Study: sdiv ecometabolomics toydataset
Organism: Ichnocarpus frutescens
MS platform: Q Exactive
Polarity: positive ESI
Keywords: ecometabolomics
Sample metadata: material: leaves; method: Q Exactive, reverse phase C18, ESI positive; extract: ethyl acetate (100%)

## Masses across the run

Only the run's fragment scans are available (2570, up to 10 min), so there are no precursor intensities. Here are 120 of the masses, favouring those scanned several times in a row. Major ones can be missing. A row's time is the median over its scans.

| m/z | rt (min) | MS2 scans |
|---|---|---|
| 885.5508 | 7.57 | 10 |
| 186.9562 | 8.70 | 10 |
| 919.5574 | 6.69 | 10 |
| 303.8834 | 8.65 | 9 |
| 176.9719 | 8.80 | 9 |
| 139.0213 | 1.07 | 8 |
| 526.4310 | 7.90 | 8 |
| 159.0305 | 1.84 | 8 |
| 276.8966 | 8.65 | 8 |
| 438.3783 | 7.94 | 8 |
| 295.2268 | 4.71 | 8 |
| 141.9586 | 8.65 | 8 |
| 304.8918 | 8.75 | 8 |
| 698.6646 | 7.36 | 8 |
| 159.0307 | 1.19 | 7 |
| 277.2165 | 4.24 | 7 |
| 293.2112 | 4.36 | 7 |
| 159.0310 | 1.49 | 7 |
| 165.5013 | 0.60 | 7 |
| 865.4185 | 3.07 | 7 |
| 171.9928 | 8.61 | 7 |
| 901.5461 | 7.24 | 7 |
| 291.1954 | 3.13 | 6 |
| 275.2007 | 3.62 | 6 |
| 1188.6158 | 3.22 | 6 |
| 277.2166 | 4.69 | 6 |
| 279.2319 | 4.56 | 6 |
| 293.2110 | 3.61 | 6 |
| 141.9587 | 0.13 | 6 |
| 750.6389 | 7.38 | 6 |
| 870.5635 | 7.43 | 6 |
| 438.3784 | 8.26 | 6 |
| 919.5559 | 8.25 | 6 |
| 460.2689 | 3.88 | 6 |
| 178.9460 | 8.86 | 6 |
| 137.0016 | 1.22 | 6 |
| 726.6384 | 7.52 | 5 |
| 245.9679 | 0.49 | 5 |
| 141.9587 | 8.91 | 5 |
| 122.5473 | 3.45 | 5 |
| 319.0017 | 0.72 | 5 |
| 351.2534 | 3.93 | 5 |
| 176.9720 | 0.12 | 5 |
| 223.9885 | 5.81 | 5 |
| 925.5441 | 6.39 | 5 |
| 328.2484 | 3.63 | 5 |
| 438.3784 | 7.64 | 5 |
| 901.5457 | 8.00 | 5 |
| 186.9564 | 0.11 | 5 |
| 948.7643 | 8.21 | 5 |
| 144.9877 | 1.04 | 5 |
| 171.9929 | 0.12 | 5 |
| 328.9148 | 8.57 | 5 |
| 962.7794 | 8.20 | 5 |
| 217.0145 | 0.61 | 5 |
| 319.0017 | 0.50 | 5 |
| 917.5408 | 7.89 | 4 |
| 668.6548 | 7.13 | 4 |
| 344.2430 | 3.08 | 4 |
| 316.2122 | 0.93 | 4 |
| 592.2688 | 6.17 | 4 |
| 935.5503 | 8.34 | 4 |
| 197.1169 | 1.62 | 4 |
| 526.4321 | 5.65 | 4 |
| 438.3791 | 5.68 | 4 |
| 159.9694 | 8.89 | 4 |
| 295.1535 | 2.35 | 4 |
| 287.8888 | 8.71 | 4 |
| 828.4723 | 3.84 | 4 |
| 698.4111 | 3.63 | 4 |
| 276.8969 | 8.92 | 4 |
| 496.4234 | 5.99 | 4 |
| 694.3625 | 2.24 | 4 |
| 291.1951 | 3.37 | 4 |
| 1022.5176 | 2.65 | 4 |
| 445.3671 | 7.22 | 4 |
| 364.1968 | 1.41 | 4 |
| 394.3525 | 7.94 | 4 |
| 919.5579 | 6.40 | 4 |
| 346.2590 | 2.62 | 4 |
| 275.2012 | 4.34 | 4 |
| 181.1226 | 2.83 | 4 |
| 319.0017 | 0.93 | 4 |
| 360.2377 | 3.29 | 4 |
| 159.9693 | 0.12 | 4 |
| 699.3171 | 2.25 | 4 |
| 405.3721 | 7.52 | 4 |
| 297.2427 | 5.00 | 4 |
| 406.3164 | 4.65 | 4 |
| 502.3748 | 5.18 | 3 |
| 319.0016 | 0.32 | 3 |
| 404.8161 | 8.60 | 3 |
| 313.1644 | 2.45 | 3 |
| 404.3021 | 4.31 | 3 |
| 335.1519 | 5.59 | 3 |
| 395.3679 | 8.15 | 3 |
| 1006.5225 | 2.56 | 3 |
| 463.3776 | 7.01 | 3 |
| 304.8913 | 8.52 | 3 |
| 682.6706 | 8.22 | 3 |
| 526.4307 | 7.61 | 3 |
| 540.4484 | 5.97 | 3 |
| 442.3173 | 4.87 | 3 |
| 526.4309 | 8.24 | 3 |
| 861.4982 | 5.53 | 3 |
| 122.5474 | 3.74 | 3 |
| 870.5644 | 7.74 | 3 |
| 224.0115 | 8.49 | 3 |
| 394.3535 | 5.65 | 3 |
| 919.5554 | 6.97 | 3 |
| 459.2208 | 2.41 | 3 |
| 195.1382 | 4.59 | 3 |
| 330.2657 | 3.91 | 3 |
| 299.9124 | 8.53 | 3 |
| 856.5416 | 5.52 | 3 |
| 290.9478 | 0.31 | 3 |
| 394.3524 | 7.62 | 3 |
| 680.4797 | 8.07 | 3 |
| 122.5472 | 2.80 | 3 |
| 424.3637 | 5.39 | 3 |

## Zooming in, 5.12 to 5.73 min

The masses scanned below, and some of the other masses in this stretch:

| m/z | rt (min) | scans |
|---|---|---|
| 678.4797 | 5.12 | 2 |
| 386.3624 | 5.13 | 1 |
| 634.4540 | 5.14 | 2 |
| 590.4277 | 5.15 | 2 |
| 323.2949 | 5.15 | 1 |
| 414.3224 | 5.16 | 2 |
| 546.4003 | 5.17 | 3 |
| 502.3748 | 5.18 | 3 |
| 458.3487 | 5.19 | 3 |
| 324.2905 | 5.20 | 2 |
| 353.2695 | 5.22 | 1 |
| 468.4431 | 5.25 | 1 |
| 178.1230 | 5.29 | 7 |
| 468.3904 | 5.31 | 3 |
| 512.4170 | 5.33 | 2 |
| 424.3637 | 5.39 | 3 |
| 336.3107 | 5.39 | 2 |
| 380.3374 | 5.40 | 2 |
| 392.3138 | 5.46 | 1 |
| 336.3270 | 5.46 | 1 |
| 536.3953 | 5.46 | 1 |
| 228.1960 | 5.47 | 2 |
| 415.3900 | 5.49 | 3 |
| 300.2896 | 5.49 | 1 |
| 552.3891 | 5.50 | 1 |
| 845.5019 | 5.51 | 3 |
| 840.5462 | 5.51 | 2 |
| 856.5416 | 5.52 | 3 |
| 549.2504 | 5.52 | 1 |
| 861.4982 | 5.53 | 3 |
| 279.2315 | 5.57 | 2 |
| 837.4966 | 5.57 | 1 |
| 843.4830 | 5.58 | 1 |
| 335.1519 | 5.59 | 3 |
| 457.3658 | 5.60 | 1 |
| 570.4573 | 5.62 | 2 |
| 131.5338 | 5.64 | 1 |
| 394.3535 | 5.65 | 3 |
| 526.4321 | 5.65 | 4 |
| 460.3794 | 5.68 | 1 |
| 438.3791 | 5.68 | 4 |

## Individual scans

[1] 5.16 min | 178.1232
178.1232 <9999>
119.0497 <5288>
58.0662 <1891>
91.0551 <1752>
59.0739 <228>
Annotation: Ion formula C11H16NO+; adduct and structure open.
Possible structures for C11H16NO [M]+ (probability):
(3-formylphenyl)methyl-trimethylazanium, C[N+](C)(C)Cc1cccc(C=O)c1 (0.34)
(2-formylphenyl)methyl-trimethylazanium, C[N+](C)(C)Cc1ccccc1C=O (0.27)
trimethyl(phenacyl)azanium, C[N+](C)(C)CC(=O)c1ccccc1 (0.16)
(4-formylphenyl)methyl-trimethylazanium, C[N+](C)(C)Cc1ccc(C=O)cc1 (0.04)
none of these (0.19)
Assigned peaks:
58.0662 C3H8N+
91.0551 C7H7+
119.0497 C8H7O+
178.1232 C11H16NO+ precursor

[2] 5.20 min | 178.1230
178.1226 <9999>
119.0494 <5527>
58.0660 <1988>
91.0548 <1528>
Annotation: Ion formula C11H16NO+; adduct and structure open. Likely class: Benzene and substituted derivatives.
Possible structures for C11H16NO [M]+ (probability):
(3-formylphenyl)methyl-trimethylazanium, C[N+](C)(C)Cc1cccc(C=O)c1 (0.34)
(2-formylphenyl)methyl-trimethylazanium, C[N+](C)(C)Cc1ccccc1C=O (0.27)
trimethyl(phenacyl)azanium, C[N+](C)(C)CC(=O)c1ccccc1 (0.16)
(4-formylphenyl)methyl-trimethylazanium, C[N+](C)(C)Cc1ccc(C=O)cc1 (0.04)
none of these (0.19)
Assigned peaks:
58.0660 C3H8N+
91.0548 C7H7+
119.0494 C8H7O+
178.1226 C11H16NO+ precursor

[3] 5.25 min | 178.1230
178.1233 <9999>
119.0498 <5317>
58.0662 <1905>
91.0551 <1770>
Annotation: Ion formula C11H16NO+; adduct and structure open. Likely class: Benzene and substituted derivatives.
Possible structures for C11H16NO [M]+ (probability):
(3-formylphenyl)methyl-trimethylazanium, C[N+](C)(C)Cc1cccc(C=O)c1 (0.34)
(2-formylphenyl)methyl-trimethylazanium, C[N+](C)(C)Cc1ccccc1C=O (0.27)
trimethyl(phenacyl)azanium, C[N+](C)(C)CC(=O)c1ccccc1 (0.16)
(4-formylphenyl)methyl-trimethylazanium, C[N+](C)(C)Cc1ccc(C=O)cc1 (0.04)
none of these (0.19)
Assigned peaks:
58.0662 C3H8N+
91.0551 C7H7+
119.0498 C8H7O+
178.1233 C11H16NO+ precursor

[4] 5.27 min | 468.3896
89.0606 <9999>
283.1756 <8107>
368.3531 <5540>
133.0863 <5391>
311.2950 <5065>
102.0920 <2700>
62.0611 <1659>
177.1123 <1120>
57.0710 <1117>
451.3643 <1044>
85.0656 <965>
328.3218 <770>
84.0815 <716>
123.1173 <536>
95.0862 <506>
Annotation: Ion formula C24H54NO7+; adduct and structure open. Likely class: Organooxygen compounds.
Assigned peaks:
57.0710 C4H9+
85.0656 C5H9O+
95.0862 C7H11+
123.1173 C9H15+
283.1756 C12H27O7+
368.3531 C23H46NO2+
451.3643 C24H51O7+

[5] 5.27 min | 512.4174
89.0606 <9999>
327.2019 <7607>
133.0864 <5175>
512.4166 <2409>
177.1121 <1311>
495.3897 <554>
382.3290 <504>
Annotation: Likely formula C26H54O8 ([M+NH4]+, ion C26H58NO8+). Likely class: Organooxygen compounds.
Assigned peaks:
89.0606 C4H9O2+
133.0864 C6H13O3+
177.1121 C8H17O4+
327.2019 C14H31O8+
495.3897 C26H55O8+
512.4166 C26H58NO8+ precursor

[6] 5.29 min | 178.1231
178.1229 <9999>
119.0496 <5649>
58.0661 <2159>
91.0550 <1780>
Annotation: Ion formula C11H16NO+; adduct and structure open. Likely class: Benzene and substituted derivatives.
Possible structures for C11H16NO [M]+ (probability):
(3-formylphenyl)methyl-trimethylazanium, C[N+](C)(C)Cc1cccc(C=O)c1 (0.34)
(2-formylphenyl)methyl-trimethylazanium, C[N+](C)(C)Cc1ccccc1C=O (0.27)
trimethyl(phenacyl)azanium, C[N+](C)(C)CC(=O)c1ccccc1 (0.16)
(4-formylphenyl)methyl-trimethylazanium, C[N+](C)(C)Cc1ccc(C=O)cc1 (0.04)
none of these (0.19)
Assigned peaks:
58.0661 C3H8N+
91.0550 C7H7+
119.0496 C8H7O+
178.1229 C11H16NO+ precursor

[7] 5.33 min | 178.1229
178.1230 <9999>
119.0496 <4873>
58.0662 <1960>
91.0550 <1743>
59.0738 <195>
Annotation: Ion formula C11H16NO+; adduct and structure open. Likely class: Benzene and substituted derivatives.
Possible structures for C11H16NO [M]+ (probability):
(3-formylphenyl)methyl-trimethylazanium, C[N+](C)(C)Cc1cccc(C=O)c1 (0.34)
(2-formylphenyl)methyl-trimethylazanium, C[N+](C)(C)Cc1ccccc1C=O (0.27)
trimethyl(phenacyl)azanium, C[N+](C)(C)CC(=O)c1ccccc1 (0.16)
(4-formylphenyl)methyl-trimethylazanium, C[N+](C)(C)Cc1ccc(C=O)cc1 (0.04)
none of these (0.19)
Assigned peaks:
58.0662 C3H8N+
91.0550 C7H7+
119.0496 C8H7O+
178.1230 C11H16NO+ precursor

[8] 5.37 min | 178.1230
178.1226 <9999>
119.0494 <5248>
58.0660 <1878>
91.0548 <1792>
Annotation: Ion formula C11H16NO+; adduct and structure open. Likely class: Benzene and substituted derivatives.
Possible structures for C11H16NO [M]+ (probability):
(3-formylphenyl)methyl-trimethylazanium, C[N+](C)(C)Cc1cccc(C=O)c1 (0.34)
(2-formylphenyl)methyl-trimethylazanium, C[N+](C)(C)Cc1ccccc1C=O (0.27)
trimethyl(phenacyl)azanium, C[N+](C)(C)CC(=O)c1ccccc1 (0.16)
(4-formylphenyl)methyl-trimethylazanium, C[N+](C)(C)Cc1ccc(C=O)cc1 (0.04)
none of these (0.19)
Assigned peaks:
58.0660 C3H8N+
91.0548 C7H7+
119.0494 C8H7O+
178.1226 C11H16NO+ precursor

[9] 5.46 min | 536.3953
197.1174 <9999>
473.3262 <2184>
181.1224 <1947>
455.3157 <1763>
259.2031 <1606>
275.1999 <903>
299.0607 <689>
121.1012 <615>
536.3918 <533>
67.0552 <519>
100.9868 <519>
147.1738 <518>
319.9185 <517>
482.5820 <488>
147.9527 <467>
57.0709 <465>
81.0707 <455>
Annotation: Tentative formulas, best first: C31H54NO6+, score 0.78. Under C31H54NO6+: assigned product ions: 473.3262 C29H45O5+, 455.3157 C29H43O4+, 275.1999 C18H27O2+, 197.1174 C11H17O3+, 181.1224 C11H17O2+, 121.1012 C9H13+, 100.9868 C3HO4+, 81.0707 C6H9+, 67.0552 C5H7+, 57.0709 C4H9+.

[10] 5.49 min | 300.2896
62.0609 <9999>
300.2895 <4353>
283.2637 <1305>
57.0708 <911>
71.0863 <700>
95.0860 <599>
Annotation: C18H37NO2, seen as [M+H]+. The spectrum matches Palmitoylethanolamide, N(CCO)C(=O)CCCCCCCCCCCCCCC (MSI level 2). The spectrum does not place double bonds or branches. Belongs to Carboximidic acids and derivatives.
Assigned peaks:
57.0708 C4H9+
62.0609 C2H8NO+
71.0863 C5H11+
95.0860 C7H11+
283.2637 C18H35O2+
300.2895 C18H38NO2+ precursor

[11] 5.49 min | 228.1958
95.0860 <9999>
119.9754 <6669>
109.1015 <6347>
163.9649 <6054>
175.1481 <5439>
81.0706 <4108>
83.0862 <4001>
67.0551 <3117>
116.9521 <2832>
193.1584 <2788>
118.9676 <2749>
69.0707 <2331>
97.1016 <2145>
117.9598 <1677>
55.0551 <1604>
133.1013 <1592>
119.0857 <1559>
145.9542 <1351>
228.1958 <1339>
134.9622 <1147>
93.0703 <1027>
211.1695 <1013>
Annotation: Ion formula C13H26NO2+; adduct and structure open.
Assigned peaks:
55.0551 C4H7+
67.0551 C5H7+
69.0707 C5H9+
81.0706 C6H9+
83.0862 C6H11+
93.0703 C7H9+
95.0860 C7H11+
97.1016 C7H13+
109.1015 C8H13+
119.0857 C9H11+
133.1013 C10H13+
175.1481 C13H19+
193.1584 C13H21O+
211.1695 C13H23O2+
228.1958 C13H26NO2+ precursor

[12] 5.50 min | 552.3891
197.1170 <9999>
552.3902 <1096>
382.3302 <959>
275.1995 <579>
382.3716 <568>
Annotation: Tentative formulas, best first: C31H54NO7+, score 0.62. If right, neutral C31H53NO7, [M+H]+. Under C31H54NO7+: fragments: 382.3716 C24H48NO2+, 382.3302 C23H44NO3+, 275.1995 C18H27O2+, 197.1170 C11H17O3+.

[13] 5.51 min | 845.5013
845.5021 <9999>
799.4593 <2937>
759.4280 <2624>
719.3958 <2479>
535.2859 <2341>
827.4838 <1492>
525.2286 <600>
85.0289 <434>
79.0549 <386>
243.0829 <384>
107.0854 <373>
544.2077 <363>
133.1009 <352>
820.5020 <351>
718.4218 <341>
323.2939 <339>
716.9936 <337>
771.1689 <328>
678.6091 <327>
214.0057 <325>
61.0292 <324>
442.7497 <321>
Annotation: Precursor loses C2H6O to 799.4593. Low-mass fragments fit 133.1009 C10H13+, 107.0854 C8H11+, 85.0289 C4H5O2+, 79.0549 C6H7+, 61.0292 C2H5O2+.

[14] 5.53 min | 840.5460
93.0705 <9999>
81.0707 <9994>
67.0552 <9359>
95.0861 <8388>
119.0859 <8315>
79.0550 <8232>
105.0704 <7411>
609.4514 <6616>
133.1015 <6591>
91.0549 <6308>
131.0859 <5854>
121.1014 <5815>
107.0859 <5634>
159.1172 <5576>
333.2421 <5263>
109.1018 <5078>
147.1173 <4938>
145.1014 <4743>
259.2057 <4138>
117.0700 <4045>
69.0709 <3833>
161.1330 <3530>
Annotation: Low-mass fragments fit 161.1330 C12H17+, 159.1172 C12H15+, 147.1173 C11H15+, 145.1014 C11H13+, 133.1015 C10H13+, 131.0859 C10H11+, 121.1014 C9H13+, 119.0859 C9H11+, 117.0700 C9H9+, 109.1018 C8H13+, 107.0859 C8H11+, 105.0704 C8H9+, 95.0861 C7H11+, 93.0705 C7H9+, 91.0549 C7H7+, 81.0707 C6H9+, 79.0550 C6H7+, 69.0709 C5H9+, 67.0552 C5H7+. Commonly read as 91.0549 (benzyl or tropylium), though other structures fit.

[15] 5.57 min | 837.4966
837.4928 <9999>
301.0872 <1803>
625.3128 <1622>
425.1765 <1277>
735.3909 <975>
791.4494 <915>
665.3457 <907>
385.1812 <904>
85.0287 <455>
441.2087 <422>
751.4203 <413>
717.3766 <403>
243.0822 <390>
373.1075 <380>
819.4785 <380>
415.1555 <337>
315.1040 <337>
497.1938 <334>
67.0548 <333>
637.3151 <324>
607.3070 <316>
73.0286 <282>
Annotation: Low-mass fragments fit 85.0287 C4H5O2+, 73.0286 C3H5O2+, 67.0548 C5H7+.

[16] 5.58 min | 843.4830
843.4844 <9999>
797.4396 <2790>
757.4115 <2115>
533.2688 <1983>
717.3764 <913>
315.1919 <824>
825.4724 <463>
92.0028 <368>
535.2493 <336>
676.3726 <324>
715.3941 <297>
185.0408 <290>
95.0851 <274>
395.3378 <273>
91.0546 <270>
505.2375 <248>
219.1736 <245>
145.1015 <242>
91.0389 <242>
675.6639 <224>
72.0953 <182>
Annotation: Precursor loses H2O to 825.4724, C2H6O to 797.4396. Low-mass fragments fit 145.1015 C11H13+, 95.0851 C7H11+, 91.0546 C7H7+, 91.0389 C3H7O3+.

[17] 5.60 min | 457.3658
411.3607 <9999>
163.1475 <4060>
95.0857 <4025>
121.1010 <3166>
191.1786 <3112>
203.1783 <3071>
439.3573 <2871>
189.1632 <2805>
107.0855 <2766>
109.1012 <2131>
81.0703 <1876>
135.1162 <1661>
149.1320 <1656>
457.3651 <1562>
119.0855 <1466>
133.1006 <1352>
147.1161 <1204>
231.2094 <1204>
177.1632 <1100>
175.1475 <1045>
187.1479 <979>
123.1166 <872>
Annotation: Likely formula C30H48O3 ([M+H]+, ion C30H49O3+). Likely class: Prenol lipids.
Assigned peaks:
81.0703 C6H9+
95.0857 C7H11+
107.0855 C8H11+
109.1012 C8H13+
119.0855 C9H11+
121.1010 C9H13+
123.1166 C9H15+
133.1006 C10H13+
135.1162 C10H15+
147.1161 C11H15+
149.1320 C11H17+
163.1475 C12H19+
175.1475 C13H19+
177.1632 C13H21+
187.1479 C14H19+
189.1632 C14H21+
411.3607 C29H47O+
439.3573 C30H47O2+
457.3651 C30H49O3+ precursor

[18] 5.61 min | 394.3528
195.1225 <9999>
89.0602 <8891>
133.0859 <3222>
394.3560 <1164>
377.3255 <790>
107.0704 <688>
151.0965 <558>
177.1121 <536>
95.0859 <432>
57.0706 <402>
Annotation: Likely formula C21H44O5 ([M+NH4]+, ion C21H48NO5+). Likely class: Organooxygen compounds.
Assigned peaks:
57.0706 C4H9+
95.0859 C7H11+
107.0704 C4H11O3+
151.0965 C6H15O4+
195.1225 C8H19O5+
377.3255 C21H45O5+
394.3560 C21H48NO5+ precursor

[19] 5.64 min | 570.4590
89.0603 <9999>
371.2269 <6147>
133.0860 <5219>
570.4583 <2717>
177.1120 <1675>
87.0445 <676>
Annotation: Likely formula C29H60O9 ([M+NH4]+, ion C29H64NO9+). Likely class: Organooxygen compounds.
Possible structures for C29H60O9 [M+NH4]+ (probability):
CCCCCCCCCCCC(C)OCCOCCOCCOCCOCCOCCOCCOCCO (0.26)
CCCCCCCCCCCCCOCCOCCOCCOCCOCCOCCOCCOCCO (0.14)
CCCCCCCCCCC(CC)OCCOCCOCCOCCOCCOCCOCCOCCO (in silico) (0.04)
CCCCCCC(CCCCCC)OCCOCCOCCOCCOCCOCCOCCOCCO (in silico) (0.03)
none of these (0.53)
Assigned peaks:
87.0445 C4H7O2+
89.0603 C4H9O2+
133.0860 C6H13O3+
177.1120 C8H17O4+
371.2269 C16H35O9+
570.4583 C29H64NO9+ precursor

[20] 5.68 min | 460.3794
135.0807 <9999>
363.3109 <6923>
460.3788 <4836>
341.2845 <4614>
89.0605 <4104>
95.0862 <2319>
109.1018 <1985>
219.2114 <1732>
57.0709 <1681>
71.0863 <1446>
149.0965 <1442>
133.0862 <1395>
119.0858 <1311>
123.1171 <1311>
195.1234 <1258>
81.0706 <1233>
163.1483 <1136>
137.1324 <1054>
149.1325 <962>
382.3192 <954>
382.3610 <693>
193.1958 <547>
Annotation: Best ion formula, uncertain: C29H50NO3+.
Assigned peaks:
57.0709 C4H9+
71.0863 C5H11+
81.0706 C6H9+
95.0862 C7H11+
109.1018 C8H13+
119.0858 C9H11+
123.1171 C9H15+
135.0807 C9H11O+
137.1324 C10H17+
149.0965 C10H13O+
149.1325 C11H17+
163.1483 C12H19+
193.1958 C14H25+
219.2114 C16H27+
341.2845 C24H37O+
460.3788 C29H50NO3+ precursor

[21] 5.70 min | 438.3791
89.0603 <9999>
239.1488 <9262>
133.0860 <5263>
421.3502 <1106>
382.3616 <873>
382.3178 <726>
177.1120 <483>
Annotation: Likely formula C23H48O6 ([M+NH4]+, ion C23H52NO6+).
Assigned peaks:
239.1488 C10H23O6+

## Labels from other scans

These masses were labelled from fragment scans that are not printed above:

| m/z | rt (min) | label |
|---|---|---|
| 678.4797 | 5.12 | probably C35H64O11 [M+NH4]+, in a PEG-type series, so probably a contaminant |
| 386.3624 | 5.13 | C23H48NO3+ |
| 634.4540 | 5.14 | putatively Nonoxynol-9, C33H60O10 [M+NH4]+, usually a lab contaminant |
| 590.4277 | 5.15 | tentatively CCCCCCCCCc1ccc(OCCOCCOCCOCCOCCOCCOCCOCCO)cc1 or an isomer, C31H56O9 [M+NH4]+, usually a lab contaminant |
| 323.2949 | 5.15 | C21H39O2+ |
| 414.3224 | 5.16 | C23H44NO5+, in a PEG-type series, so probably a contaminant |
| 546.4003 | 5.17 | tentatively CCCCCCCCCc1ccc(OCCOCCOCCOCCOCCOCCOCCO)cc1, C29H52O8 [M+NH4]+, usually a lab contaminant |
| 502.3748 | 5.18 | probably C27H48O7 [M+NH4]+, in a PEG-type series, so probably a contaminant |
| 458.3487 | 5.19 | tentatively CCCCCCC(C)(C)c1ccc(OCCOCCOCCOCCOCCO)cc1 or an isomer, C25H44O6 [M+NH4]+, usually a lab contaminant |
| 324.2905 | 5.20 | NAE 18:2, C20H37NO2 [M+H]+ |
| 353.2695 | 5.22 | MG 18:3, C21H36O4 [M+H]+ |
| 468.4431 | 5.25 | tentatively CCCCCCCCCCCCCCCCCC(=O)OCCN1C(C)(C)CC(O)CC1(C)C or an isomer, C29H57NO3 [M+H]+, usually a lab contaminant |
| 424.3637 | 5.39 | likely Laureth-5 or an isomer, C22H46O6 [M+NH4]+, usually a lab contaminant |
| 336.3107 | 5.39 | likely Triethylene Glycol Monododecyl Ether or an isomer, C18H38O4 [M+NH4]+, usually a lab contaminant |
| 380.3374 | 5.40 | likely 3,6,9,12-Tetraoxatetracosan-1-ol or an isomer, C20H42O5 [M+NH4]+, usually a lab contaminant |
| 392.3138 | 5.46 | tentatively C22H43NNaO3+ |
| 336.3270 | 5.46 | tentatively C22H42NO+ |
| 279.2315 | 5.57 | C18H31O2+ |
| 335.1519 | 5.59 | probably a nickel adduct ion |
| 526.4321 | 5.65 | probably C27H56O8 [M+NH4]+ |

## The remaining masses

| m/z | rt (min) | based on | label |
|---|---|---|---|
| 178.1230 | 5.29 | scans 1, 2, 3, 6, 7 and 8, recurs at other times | C11H16NO+ (perhaps background, or a peak's tail) |
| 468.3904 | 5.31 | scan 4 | C24H54NO7+, in a PEG-type series, so probably a contaminant |
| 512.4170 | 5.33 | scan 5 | probably C26H54O8 [M+NH4]+, in a PEG-type series, so probably a contaminant |
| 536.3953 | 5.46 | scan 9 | no label |
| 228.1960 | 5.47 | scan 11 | C13H26NO2+ |
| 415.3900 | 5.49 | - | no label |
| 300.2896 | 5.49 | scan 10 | putatively Palmitoylethanolamide or an isomer, C18H37NO2 [M+H]+ |
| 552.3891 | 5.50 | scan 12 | no label |
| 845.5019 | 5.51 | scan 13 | no label |
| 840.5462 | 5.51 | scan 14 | no label |
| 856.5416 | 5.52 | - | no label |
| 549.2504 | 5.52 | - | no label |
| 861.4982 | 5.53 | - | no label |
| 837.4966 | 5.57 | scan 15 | no label |
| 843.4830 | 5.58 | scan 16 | no label |
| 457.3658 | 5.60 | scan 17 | probably C30H48O3 [M+H]+ |
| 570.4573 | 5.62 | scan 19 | probably C29H60O9 [M+NH4]+ |
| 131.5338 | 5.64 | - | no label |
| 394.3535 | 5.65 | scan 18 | probably C21H44O5 [M+NH4]+ |
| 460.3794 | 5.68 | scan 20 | tentatively C29H50NO3+ |
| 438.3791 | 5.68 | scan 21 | probably C23H48O6 [M+NH4]+ |